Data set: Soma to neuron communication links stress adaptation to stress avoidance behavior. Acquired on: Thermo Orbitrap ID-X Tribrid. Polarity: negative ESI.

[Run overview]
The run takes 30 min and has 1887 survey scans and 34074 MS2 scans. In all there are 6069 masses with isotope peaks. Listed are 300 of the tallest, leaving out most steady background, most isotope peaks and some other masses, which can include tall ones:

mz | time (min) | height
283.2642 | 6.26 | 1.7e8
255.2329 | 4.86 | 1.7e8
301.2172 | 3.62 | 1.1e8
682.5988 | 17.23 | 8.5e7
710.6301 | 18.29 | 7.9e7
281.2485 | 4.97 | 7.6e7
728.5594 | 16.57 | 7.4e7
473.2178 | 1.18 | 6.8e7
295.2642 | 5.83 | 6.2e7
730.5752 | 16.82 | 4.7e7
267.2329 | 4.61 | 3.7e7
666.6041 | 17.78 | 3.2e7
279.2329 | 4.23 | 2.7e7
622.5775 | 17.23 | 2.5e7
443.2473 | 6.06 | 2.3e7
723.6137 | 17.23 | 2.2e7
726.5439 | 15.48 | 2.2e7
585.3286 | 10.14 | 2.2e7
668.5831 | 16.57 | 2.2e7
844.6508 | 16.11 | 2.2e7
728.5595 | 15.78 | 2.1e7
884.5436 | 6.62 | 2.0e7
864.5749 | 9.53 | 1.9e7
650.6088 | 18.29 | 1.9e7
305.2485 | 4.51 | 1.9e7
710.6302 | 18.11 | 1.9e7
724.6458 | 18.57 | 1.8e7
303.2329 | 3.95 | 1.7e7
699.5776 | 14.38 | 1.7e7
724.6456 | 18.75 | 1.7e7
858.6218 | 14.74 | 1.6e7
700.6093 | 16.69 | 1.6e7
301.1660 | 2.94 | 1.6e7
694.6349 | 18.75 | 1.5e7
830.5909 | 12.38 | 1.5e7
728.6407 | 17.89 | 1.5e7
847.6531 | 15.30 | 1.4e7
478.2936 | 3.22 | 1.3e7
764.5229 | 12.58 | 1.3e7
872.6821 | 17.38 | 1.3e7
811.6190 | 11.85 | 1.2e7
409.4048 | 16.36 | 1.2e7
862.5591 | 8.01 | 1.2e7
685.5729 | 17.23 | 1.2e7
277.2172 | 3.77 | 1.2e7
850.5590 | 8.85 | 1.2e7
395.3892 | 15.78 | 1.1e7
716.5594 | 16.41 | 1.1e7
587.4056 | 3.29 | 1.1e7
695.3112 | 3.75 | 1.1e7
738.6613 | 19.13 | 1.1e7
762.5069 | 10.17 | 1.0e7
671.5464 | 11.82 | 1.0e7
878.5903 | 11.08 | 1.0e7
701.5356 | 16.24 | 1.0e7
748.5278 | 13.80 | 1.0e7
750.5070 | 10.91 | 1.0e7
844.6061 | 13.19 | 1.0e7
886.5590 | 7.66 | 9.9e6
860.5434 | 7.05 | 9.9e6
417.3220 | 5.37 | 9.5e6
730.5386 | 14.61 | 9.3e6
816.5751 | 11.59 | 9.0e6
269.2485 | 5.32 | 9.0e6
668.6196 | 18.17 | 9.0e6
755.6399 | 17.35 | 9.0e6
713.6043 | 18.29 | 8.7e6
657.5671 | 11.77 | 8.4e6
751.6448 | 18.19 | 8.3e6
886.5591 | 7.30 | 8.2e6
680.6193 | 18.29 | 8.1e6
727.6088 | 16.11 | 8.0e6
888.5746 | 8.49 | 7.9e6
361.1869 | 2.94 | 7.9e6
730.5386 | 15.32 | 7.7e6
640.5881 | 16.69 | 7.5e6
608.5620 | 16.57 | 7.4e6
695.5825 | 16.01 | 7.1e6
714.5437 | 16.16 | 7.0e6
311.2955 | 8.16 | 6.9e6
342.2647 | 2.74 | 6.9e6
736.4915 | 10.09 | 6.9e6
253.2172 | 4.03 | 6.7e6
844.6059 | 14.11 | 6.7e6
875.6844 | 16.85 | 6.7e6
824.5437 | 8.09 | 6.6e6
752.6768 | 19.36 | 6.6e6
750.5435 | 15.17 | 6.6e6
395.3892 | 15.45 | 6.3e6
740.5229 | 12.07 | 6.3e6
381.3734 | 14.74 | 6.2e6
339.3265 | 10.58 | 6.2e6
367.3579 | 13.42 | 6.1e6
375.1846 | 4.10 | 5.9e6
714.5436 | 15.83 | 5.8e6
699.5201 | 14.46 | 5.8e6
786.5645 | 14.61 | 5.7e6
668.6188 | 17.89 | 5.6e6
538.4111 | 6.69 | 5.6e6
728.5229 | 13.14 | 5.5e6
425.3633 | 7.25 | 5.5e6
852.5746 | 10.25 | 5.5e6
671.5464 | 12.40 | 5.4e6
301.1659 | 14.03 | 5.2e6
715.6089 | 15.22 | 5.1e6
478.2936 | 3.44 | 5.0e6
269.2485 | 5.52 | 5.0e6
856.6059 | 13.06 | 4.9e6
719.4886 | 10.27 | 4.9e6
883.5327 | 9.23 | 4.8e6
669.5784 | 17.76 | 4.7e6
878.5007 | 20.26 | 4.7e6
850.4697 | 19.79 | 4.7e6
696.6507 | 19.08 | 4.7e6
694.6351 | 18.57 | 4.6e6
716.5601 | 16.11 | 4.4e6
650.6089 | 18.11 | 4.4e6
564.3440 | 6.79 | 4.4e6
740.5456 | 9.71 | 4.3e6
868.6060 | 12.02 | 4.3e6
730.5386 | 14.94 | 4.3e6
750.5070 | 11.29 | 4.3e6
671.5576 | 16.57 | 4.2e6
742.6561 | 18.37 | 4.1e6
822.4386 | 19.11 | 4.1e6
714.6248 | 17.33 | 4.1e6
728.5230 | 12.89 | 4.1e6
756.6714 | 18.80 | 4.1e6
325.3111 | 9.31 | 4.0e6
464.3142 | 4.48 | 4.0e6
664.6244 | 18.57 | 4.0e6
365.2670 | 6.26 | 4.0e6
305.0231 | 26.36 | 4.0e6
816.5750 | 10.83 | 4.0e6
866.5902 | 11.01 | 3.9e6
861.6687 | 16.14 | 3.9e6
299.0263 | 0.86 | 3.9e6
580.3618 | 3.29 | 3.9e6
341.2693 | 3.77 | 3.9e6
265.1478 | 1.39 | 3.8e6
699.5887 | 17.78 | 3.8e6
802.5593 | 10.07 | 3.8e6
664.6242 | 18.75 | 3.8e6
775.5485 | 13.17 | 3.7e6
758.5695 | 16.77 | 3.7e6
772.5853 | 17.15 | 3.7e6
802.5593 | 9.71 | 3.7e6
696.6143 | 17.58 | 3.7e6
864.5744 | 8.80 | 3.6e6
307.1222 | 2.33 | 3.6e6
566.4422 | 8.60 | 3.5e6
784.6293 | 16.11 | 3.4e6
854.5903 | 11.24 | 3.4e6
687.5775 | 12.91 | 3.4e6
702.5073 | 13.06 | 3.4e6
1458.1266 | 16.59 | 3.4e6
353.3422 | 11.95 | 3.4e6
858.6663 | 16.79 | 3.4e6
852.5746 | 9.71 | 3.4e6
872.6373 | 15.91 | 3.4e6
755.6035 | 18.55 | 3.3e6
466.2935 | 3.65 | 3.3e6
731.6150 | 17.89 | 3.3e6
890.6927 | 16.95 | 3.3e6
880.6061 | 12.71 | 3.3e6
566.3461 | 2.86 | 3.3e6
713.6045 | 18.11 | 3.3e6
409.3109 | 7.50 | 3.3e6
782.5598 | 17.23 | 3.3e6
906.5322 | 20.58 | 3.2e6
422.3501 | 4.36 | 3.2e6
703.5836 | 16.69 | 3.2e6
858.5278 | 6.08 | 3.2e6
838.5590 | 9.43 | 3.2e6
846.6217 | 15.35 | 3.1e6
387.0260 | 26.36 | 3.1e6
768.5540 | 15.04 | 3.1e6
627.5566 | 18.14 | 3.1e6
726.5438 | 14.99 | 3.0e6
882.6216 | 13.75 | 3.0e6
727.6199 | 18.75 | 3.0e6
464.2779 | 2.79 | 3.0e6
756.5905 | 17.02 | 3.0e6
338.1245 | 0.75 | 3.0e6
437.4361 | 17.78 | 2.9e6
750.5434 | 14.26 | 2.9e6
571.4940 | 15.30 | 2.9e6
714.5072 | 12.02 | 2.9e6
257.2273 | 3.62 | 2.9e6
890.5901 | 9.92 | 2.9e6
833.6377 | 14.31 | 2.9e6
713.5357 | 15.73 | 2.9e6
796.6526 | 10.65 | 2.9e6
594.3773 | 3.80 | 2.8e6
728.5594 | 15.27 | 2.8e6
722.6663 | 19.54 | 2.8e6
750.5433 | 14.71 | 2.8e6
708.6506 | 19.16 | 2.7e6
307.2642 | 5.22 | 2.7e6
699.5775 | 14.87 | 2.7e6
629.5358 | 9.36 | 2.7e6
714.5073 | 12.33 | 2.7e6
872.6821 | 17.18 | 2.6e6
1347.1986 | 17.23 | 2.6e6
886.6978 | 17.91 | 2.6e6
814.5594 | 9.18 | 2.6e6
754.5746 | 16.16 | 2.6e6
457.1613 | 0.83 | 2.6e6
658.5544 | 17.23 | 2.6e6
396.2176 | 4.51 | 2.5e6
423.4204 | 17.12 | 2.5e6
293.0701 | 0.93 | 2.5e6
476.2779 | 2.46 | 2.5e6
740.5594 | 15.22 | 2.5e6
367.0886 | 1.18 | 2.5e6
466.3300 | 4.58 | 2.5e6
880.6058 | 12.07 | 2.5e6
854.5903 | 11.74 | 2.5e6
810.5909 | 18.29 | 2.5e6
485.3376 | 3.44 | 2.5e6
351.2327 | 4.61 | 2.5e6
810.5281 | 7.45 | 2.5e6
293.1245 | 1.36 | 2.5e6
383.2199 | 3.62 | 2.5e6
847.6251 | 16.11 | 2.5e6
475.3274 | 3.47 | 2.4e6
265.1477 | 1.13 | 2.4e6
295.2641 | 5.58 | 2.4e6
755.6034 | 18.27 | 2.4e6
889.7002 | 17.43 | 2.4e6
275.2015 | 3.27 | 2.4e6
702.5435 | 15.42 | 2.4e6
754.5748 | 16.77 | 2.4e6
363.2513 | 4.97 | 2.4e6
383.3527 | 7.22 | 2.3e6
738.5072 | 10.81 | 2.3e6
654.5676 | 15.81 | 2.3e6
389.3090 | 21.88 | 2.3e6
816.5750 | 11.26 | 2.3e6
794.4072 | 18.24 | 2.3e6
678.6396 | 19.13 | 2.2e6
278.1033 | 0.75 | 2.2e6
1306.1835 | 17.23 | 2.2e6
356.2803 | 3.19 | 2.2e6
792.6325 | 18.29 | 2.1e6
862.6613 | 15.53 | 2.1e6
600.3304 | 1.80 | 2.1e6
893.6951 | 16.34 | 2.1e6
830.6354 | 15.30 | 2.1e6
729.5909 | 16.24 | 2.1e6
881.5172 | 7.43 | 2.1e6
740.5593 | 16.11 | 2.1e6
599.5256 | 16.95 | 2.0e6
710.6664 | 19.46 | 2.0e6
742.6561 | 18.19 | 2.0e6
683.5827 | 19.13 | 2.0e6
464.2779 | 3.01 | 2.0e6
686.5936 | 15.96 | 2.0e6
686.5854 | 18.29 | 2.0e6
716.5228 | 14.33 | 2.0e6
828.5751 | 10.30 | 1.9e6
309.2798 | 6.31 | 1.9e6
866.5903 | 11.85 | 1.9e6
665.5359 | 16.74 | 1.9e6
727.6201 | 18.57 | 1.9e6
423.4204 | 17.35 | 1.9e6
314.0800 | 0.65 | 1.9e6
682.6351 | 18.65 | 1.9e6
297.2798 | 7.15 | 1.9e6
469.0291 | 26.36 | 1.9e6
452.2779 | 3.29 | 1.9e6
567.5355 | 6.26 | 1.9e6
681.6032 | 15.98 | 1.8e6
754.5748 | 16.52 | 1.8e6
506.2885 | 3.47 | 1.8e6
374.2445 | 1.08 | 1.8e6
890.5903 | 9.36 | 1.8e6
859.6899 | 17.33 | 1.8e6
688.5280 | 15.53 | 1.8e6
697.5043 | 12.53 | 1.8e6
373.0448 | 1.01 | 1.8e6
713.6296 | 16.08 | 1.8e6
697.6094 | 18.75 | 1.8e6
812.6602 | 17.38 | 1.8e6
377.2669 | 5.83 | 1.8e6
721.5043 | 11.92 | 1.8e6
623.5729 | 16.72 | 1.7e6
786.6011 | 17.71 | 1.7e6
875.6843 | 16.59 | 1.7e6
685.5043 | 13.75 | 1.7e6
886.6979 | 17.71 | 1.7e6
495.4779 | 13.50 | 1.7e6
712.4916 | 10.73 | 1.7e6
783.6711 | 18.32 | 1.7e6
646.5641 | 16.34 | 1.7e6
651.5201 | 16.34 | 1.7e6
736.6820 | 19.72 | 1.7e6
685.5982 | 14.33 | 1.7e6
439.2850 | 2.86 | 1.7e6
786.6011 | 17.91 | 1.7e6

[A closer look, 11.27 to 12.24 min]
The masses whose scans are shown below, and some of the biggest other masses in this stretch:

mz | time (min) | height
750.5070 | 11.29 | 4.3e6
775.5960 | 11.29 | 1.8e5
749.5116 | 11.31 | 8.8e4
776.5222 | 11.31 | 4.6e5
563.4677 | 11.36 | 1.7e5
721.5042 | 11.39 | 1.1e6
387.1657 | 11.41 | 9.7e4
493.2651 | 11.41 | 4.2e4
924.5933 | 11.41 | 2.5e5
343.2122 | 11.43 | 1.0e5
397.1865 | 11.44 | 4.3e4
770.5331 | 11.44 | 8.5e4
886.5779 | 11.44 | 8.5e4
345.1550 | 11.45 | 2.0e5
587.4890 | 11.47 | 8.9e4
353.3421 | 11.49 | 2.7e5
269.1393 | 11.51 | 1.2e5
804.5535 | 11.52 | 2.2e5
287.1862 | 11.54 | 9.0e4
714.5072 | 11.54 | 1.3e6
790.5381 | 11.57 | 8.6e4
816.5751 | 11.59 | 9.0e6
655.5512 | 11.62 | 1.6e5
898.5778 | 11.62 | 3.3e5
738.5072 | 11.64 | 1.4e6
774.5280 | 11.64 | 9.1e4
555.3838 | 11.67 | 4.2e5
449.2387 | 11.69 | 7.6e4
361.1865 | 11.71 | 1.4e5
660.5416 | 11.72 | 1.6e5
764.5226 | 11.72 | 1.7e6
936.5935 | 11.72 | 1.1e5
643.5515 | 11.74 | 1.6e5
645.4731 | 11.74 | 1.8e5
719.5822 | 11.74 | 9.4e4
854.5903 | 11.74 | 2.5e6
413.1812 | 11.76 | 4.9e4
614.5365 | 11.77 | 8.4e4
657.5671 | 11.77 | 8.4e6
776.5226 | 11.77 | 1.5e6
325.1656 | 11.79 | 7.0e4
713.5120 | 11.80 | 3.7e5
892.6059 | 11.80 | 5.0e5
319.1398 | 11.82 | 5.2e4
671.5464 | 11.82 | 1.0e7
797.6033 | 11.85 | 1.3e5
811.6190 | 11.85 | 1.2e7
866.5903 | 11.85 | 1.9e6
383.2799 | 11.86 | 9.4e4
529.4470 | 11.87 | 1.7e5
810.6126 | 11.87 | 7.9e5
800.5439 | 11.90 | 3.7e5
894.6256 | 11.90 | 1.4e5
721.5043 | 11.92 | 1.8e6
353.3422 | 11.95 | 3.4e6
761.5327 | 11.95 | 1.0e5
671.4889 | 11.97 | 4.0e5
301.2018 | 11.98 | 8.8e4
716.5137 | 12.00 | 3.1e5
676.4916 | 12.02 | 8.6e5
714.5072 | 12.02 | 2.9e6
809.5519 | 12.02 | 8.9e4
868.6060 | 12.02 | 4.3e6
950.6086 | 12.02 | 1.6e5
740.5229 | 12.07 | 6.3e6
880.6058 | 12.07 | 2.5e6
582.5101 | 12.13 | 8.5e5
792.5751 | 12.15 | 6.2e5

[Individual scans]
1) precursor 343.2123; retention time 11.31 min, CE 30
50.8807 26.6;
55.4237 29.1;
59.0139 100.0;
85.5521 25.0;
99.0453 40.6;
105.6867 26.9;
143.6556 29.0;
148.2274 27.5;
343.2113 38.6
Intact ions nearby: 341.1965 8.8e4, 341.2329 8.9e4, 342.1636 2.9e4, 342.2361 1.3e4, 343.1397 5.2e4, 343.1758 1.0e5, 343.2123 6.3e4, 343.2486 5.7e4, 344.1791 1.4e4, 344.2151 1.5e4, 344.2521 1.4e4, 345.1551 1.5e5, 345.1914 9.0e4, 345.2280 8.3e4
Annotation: Ion formula C18H31O6-; adduct and structure open. A better scan would help confirm this. The spectrum may be mixed.

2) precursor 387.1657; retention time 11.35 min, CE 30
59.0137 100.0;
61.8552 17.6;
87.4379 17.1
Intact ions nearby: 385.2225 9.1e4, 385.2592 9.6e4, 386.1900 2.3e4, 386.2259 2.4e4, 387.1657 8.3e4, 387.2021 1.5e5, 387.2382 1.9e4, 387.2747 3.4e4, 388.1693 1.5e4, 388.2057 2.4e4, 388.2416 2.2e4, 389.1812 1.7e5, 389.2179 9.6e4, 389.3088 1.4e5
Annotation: Ion formula C18H27O9-; adduct and structure open. A better scan would help confirm this. Confidence 0.96. The spectrum may be mixed.
Annotated peaks:
- 59.0137 = C2H3O2-

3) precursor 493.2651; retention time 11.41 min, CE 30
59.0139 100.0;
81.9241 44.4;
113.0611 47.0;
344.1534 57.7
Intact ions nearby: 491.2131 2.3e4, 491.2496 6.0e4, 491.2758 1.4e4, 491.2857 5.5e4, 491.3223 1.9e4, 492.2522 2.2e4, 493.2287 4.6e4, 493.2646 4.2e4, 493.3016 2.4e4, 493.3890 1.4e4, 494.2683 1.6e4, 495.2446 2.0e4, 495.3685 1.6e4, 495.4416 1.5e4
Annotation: Tentative composition C23H41O11-. This ion alone may not settle the call. Confidence 0.54. The spectrum may be mixed.
Annotated peaks:
- 113.0611 = C6H9O2-
- 59.0139 = C2H3O2-

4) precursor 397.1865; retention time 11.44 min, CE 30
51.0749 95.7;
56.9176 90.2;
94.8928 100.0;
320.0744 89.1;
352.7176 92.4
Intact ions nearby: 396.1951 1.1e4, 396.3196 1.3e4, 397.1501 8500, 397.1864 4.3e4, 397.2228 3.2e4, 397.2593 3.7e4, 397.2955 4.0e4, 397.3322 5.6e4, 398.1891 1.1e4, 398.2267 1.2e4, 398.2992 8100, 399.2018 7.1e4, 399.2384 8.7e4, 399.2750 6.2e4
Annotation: Tentative composition C20H29O8-. This ion alone may not settle the call. Some main peaks are unassigned, so the spectrum may be mixed. The spectrum may be mixed.

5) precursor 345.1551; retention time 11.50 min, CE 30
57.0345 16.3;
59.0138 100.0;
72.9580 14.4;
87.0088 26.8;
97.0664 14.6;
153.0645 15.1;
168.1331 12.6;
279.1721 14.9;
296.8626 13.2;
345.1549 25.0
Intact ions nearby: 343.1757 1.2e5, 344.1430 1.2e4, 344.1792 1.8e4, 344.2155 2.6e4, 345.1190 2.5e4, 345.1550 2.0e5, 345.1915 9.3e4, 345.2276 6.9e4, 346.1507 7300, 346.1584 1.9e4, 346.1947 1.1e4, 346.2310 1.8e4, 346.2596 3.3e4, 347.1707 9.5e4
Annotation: Tentative composition C16H25O8-. Confidence 0.81.
Annotated peaks:
- 345.1549 = precursor
- 97.0664 = C6H9O-
- 87.0088 = C3H3O3-
- 59.0138 = C2H3O2-
- 57.0345 = C3H5O-

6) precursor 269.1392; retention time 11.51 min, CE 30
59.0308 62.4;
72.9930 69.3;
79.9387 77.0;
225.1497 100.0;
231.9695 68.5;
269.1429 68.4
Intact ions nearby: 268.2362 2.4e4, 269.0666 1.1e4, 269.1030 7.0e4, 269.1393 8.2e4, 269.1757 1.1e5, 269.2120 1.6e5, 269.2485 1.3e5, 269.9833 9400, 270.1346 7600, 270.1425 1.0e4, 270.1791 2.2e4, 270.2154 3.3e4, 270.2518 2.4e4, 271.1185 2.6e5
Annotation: Tentative composition C14H21O5-. The spectrum may be mixed.

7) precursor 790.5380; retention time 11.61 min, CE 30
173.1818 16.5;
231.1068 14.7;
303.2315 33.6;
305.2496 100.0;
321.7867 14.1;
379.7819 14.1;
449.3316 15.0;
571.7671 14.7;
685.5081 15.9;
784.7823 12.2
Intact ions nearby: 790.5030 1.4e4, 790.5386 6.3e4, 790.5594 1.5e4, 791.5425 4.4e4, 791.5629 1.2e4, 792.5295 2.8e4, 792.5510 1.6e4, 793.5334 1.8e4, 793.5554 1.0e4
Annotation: Probably PE 40:6, C45H78NO8P, as [M-H]-.

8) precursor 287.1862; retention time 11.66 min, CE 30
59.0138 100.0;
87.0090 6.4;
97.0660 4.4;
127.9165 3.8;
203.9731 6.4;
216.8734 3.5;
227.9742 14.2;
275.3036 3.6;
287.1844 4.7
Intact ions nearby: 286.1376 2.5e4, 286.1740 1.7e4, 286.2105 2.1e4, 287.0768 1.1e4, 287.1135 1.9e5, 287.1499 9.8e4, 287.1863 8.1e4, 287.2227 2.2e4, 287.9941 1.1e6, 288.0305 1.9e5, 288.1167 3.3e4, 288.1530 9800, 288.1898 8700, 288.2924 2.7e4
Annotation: Tentative composition C15H27O5-. This ion alone may not settle the call. Confidence 0.81. The spectrum may be mixed.
Annotated peaks:
- 287.1844 = precursor
- 97.0660 = C6H9O-
- 87.0090 = C3H3O3-
- 59.0138 = C2H3O2-

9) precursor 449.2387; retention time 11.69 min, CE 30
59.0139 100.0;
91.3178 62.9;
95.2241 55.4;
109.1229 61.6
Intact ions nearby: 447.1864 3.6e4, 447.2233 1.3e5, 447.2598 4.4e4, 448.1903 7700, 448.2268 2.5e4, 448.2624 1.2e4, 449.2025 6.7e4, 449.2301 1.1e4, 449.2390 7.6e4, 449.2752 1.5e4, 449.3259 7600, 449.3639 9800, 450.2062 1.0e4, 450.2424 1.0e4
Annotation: Tentative composition C21H37O10-. This ion alone may not settle the call. Some main peaks are unassigned, so the spectrum may be mixed. The spectrum may be mixed.

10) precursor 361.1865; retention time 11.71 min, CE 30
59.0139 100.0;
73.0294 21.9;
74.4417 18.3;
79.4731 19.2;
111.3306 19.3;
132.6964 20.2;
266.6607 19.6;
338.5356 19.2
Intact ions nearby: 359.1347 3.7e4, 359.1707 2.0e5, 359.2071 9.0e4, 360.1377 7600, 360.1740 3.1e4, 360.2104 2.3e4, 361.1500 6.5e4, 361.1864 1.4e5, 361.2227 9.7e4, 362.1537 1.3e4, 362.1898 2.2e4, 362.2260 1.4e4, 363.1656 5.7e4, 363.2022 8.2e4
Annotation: Ion formula C17H29O8-; adduct and structure open. A better scan would help confirm this. Confidence 0.96. The spectrum may be mixed.
Annotated peaks:
- 73.0294 = C3H5O2-
- 59.0139 = C2H3O2-

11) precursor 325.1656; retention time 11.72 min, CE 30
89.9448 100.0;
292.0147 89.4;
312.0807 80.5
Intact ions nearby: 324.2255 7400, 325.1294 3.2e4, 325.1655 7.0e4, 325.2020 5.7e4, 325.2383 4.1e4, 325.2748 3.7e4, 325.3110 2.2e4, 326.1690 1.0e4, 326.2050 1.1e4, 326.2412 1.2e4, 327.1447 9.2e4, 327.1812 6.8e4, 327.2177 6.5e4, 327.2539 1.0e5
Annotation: Tentative composition C17H25O6-. This ion alone may not settle the call. The spectrum may be mixed.

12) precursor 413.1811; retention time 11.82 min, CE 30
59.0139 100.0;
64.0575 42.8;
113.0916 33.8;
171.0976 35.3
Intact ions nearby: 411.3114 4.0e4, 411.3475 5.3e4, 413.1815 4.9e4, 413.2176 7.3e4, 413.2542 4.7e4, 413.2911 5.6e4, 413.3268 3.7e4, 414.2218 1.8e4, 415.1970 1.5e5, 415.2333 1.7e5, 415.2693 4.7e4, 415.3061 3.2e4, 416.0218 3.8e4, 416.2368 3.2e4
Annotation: Tentative composition C20H29O9-. Some main peaks are unassigned, so the spectrum may be mixed. The spectrum may be mixed.

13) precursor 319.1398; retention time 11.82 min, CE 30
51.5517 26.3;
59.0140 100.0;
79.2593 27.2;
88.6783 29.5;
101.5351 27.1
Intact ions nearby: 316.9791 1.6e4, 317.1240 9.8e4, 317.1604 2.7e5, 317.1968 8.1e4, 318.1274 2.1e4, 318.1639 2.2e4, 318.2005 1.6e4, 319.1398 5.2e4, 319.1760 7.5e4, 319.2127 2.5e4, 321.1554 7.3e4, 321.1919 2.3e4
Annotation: Ion formula C14H23O8-; adduct and structure open. This ion alone may not settle the call. Some main peaks are unassigned, so the spectrum may be mixed. The spectrum may be mixed.

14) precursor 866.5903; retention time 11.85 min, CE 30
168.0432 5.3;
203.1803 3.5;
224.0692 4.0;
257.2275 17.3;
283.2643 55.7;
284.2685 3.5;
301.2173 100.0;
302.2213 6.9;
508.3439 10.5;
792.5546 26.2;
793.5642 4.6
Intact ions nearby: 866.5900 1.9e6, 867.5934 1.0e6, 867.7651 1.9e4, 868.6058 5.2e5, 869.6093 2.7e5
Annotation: Lipid: PC 18:0_20:5 (C46H82NO8P, [M+CH3COO]-).
Annotated peaks:
- 792.5546 = C45H79NO8P- (loss of C3H6O2)
- 301.2173 = C20H29O2-
- 283.2643 = C18H35O2-
- 257.2275 = C19H29-
- 224.0692 = C7H15NO5P-
- 168.0432 = C4H11NO4P-

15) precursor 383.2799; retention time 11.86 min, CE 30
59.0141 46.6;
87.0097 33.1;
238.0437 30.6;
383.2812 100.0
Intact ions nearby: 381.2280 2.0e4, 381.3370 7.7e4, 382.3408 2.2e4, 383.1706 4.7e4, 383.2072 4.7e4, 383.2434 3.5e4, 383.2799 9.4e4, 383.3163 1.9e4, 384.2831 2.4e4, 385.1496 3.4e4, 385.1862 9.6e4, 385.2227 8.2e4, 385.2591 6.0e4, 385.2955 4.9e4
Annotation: Ion formula C22H39O5-; adduct and structure open. Confidence 0.94.
Annotated peaks:
- 383.2812 = precursor
- 87.0097 = C3H3O3-
- 59.0141 = C2H3O2-

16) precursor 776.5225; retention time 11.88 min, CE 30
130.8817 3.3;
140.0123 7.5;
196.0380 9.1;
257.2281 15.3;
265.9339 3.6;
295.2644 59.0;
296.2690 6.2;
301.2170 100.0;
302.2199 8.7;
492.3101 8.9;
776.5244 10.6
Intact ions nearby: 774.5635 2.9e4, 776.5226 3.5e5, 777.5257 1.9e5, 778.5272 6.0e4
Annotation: The fragments point to phosphatidylethanolamine: PE 19:1_20:5, C44H76NO8P, [M-H]-.
Annotated peaks:
- 776.5244 = precursor
- 492.3101 = C24H47NO7P-
- 301.2170 = C20H29O2-
- 295.2644 = C19H35O2-
- 257.2281 = C19H29-
- 196.0380 = C5H11NO5P-
- 140.0123 = C2H7NO4P-

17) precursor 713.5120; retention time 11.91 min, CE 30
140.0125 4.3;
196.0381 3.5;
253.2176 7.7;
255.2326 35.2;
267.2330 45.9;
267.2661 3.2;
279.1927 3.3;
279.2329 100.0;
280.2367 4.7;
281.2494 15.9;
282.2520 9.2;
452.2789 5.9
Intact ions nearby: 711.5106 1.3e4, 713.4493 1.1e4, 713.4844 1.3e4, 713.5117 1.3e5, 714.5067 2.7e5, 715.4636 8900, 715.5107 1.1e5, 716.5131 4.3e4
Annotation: Ion C40H74O8P-, likely [M-H]- of C40H75O8P; structure open. Confidence 0.97. Class: Glycerophospholipids.
Annotated peaks:
- 281.2494 = C18H33O2-
- 279.2329 = C18H31O2-
- 267.2330 = C17H31O2-
- 255.2326 = C16H31O2-
- 253.2176 = C16H29O2-

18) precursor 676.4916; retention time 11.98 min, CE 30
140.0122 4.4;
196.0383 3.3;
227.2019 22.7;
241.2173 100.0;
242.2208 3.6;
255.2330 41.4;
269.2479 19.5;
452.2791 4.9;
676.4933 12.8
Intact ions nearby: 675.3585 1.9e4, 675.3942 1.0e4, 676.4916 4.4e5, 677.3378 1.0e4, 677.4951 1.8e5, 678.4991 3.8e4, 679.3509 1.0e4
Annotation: Lipid: PE 31:0 (C36H72NO8P, [M-H]-).
Annotated peaks:
- 676.4933 = precursor
- 452.2791 = C21H43NO7P-
- 269.2479 = C17H33O2-
- 255.2330 = C16H31O2-
- 241.2173 = C15H29O2-
- 227.2019 = C14H27O2-
- 140.0122 = C2H7NO4P-

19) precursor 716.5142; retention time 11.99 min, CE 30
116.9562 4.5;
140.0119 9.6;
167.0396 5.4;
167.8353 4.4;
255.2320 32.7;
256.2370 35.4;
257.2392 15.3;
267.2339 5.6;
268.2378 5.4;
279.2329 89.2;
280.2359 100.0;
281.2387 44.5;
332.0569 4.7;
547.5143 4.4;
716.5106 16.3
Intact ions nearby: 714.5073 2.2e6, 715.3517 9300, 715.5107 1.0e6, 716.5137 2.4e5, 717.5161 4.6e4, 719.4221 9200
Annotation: Tentative composition C39H73NO8P-. What was isolated is the M+2 isotope of that ion.

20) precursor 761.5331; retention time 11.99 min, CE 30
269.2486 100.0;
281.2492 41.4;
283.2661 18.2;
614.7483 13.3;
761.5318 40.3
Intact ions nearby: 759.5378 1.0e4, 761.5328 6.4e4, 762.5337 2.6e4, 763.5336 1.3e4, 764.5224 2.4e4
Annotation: Ion C41H78O10P-, likely [M-H]- of C41H79O10P; structure open. Confidence 0.92. Class: Glycerophospholipids.
Annotated peaks:
- 761.5318 = precursor
- 281.2492 = C18H33O2-
- 269.2486 = C17H33O2-

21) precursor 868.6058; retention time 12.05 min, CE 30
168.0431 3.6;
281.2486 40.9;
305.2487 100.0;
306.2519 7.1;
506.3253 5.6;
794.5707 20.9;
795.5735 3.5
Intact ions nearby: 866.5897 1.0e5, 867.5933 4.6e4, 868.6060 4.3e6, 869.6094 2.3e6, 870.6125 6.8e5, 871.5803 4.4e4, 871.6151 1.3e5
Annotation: Fragments are those of a phosphatidylcholine. Mass fits PC 18:1_20:3, C46H84NO8P, as [M+CH3COO]-. Double-bond positions are not determined.
Annotated peaks:
- 794.5707 = C45H81NO8P- (loss of C3H6O2)
- 506.3253 = C25H49NO7P-
- 305.2487 = C20H33O2-
- 281.2486 = C18H33O2-

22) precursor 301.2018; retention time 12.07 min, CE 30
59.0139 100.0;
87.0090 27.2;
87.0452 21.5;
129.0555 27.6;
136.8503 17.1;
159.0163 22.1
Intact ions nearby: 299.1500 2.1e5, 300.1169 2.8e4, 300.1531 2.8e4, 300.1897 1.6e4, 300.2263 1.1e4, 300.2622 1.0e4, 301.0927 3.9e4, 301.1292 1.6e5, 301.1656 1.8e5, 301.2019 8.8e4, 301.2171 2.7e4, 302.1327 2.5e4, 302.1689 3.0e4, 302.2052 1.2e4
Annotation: Tentative composition C16H29O5-. Confidence 0.85. The spectrum may be mixed.
Annotated peaks:
- 129.0555 = C6H9O3-
- 87.0452 = C4H7O2-
- 87.0090 = C3H3O3-
- 59.0139 = C2H3O2-

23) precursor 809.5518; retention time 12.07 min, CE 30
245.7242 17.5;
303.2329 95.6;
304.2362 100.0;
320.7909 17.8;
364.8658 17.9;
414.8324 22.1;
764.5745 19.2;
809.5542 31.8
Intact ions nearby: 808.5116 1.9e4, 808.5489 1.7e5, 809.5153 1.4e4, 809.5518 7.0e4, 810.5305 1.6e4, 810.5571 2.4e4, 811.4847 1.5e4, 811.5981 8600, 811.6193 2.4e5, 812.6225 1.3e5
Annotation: Tentative composition C45H79NO9P-. What was isolated is the M+1 isotope of that ion.

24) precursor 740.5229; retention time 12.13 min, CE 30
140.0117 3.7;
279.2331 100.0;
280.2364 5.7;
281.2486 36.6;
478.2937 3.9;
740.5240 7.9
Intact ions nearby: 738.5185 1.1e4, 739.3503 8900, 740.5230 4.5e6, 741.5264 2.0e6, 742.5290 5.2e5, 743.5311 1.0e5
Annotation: phosphatidylethanolamine; PE 18:1_18:2; C41H76NO8P; [M-H]-.
Annotated peaks:
- 740.5240 = precursor
- 281.2486 = C18H33O2-
- 279.2331 = C18H31O2-

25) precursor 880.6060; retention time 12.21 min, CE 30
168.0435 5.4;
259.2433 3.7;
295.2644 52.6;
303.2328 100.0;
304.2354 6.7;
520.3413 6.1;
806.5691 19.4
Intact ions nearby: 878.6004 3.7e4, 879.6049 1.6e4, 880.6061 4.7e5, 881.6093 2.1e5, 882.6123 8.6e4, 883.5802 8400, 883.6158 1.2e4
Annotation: The fragments point to phosphatidylcholine: PC 19:1_20:4, C47H84NO8P, [M+CH3COO]-. Double-bond positions are not determined.
Annotated peaks:
- 806.5691 = C46H81NO8P- (loss of C3H6O2)
- 520.3413 = C26H51NO7P-
- 303.2328 = C20H31O2-
- 295.2644 = C19H35O2-
- 168.0435 = C4H11NO4P-

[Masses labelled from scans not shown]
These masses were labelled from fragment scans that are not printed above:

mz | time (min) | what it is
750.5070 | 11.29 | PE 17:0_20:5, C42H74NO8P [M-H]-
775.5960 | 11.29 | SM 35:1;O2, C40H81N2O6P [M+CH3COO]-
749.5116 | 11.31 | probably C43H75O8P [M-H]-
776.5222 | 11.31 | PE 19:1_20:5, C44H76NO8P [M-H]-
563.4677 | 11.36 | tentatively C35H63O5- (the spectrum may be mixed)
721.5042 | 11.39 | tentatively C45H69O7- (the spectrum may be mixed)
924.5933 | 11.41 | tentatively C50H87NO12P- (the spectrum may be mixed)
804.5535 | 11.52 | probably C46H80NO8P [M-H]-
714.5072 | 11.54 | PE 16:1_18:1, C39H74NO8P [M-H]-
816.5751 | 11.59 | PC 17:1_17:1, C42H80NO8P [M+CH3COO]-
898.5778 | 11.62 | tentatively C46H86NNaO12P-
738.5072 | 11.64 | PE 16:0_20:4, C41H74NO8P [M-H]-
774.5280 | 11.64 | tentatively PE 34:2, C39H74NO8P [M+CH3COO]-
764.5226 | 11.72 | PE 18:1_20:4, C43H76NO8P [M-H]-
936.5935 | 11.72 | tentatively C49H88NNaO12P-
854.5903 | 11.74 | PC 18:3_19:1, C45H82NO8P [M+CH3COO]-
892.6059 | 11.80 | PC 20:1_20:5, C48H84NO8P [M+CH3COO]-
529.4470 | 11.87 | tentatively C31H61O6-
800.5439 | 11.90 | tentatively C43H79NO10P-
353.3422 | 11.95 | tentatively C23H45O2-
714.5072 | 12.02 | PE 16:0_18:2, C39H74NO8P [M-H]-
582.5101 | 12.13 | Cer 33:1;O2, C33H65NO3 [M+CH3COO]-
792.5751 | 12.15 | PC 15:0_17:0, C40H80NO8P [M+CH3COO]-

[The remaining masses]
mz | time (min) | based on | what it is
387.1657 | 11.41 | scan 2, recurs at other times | probably C18H27O9- (the spectrum may be mixed) (perhaps background, or a peak's tail)
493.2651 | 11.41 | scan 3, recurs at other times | tentatively C23H41O11- (the spectrum may be mixed) (perhaps background, or a peak's tail)
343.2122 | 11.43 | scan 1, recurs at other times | probably C18H31O6- (the spectrum may be mixed) (perhaps background, or a peak's tail)
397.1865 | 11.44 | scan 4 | tentatively C20H29O8- (the spectrum may be mixed)
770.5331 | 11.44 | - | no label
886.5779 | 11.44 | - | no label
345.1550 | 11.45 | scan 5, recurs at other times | tentatively C16H25O8- (perhaps background, or a peak's tail)
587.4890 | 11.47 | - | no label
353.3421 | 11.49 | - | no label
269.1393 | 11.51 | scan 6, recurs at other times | tentatively C14H21O5- (the spectrum may be mixed) (perhaps background, or a peak's tail)
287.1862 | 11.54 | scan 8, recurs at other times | tentatively C15H27O5- (the spectrum may be mixed) (perhaps background, or a peak's tail)
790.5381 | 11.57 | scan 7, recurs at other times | likely PE 40:6, C45H78NO8P [M-H]- (perhaps background, or a peak's tail)
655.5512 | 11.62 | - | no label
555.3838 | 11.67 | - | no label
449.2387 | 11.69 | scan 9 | tentatively C21H37O10- (the spectrum may be mixed)
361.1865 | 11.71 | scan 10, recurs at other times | probably C17H29O8- (the spectrum may be mixed) (perhaps background, or a peak's tail)
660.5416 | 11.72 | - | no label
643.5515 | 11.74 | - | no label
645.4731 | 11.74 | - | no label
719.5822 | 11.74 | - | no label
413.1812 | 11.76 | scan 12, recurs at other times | tentatively C20H29O9- (the spectrum may be mixed) (perhaps background, or a peak's tail)
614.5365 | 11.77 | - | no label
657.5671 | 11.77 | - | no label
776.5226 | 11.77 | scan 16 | PE 19:1_20:5, C44H76NO8P [M-H]-
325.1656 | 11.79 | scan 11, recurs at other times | tentatively C17H25O6- (the spectrum may be mixed) (perhaps background, or a peak's tail)
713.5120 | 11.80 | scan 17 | probably C40H75O8P [M-H]-
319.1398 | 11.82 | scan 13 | probably C14H23O8- (the spectrum may be mixed)
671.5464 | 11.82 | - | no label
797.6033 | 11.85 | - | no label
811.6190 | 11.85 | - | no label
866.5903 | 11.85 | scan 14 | PC 18:0_20:5, C46H82NO8P [M+CH3COO]-
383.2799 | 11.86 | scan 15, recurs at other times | C22H39O5- (perhaps background, or a peak's tail)
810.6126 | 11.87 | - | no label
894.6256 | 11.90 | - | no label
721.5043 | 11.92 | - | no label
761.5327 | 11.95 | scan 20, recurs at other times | probably C41H79O10P [M-H]- (perhaps background, or a peak's tail)
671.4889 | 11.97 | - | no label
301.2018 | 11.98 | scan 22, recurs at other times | tentatively C16H29O5- (the spectrum may be mixed) (perhaps background, or a peak's tail)
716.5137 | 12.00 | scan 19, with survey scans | probably an isotope peak of 714.5072
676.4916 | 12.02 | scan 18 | PE 31:0, C36H72NO8P [M-H]-
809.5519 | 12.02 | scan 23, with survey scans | probably an isotope peak of 808.5490
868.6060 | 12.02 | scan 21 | PC 18:1_20:3, C46H84NO8P [M+CH3COO]-
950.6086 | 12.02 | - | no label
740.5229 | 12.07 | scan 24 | PE 18:1_18:2, C41H76NO8P [M-H]-
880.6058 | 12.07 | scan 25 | PC 19:1_20:4, C47H84NO8P [M+CH3COO]-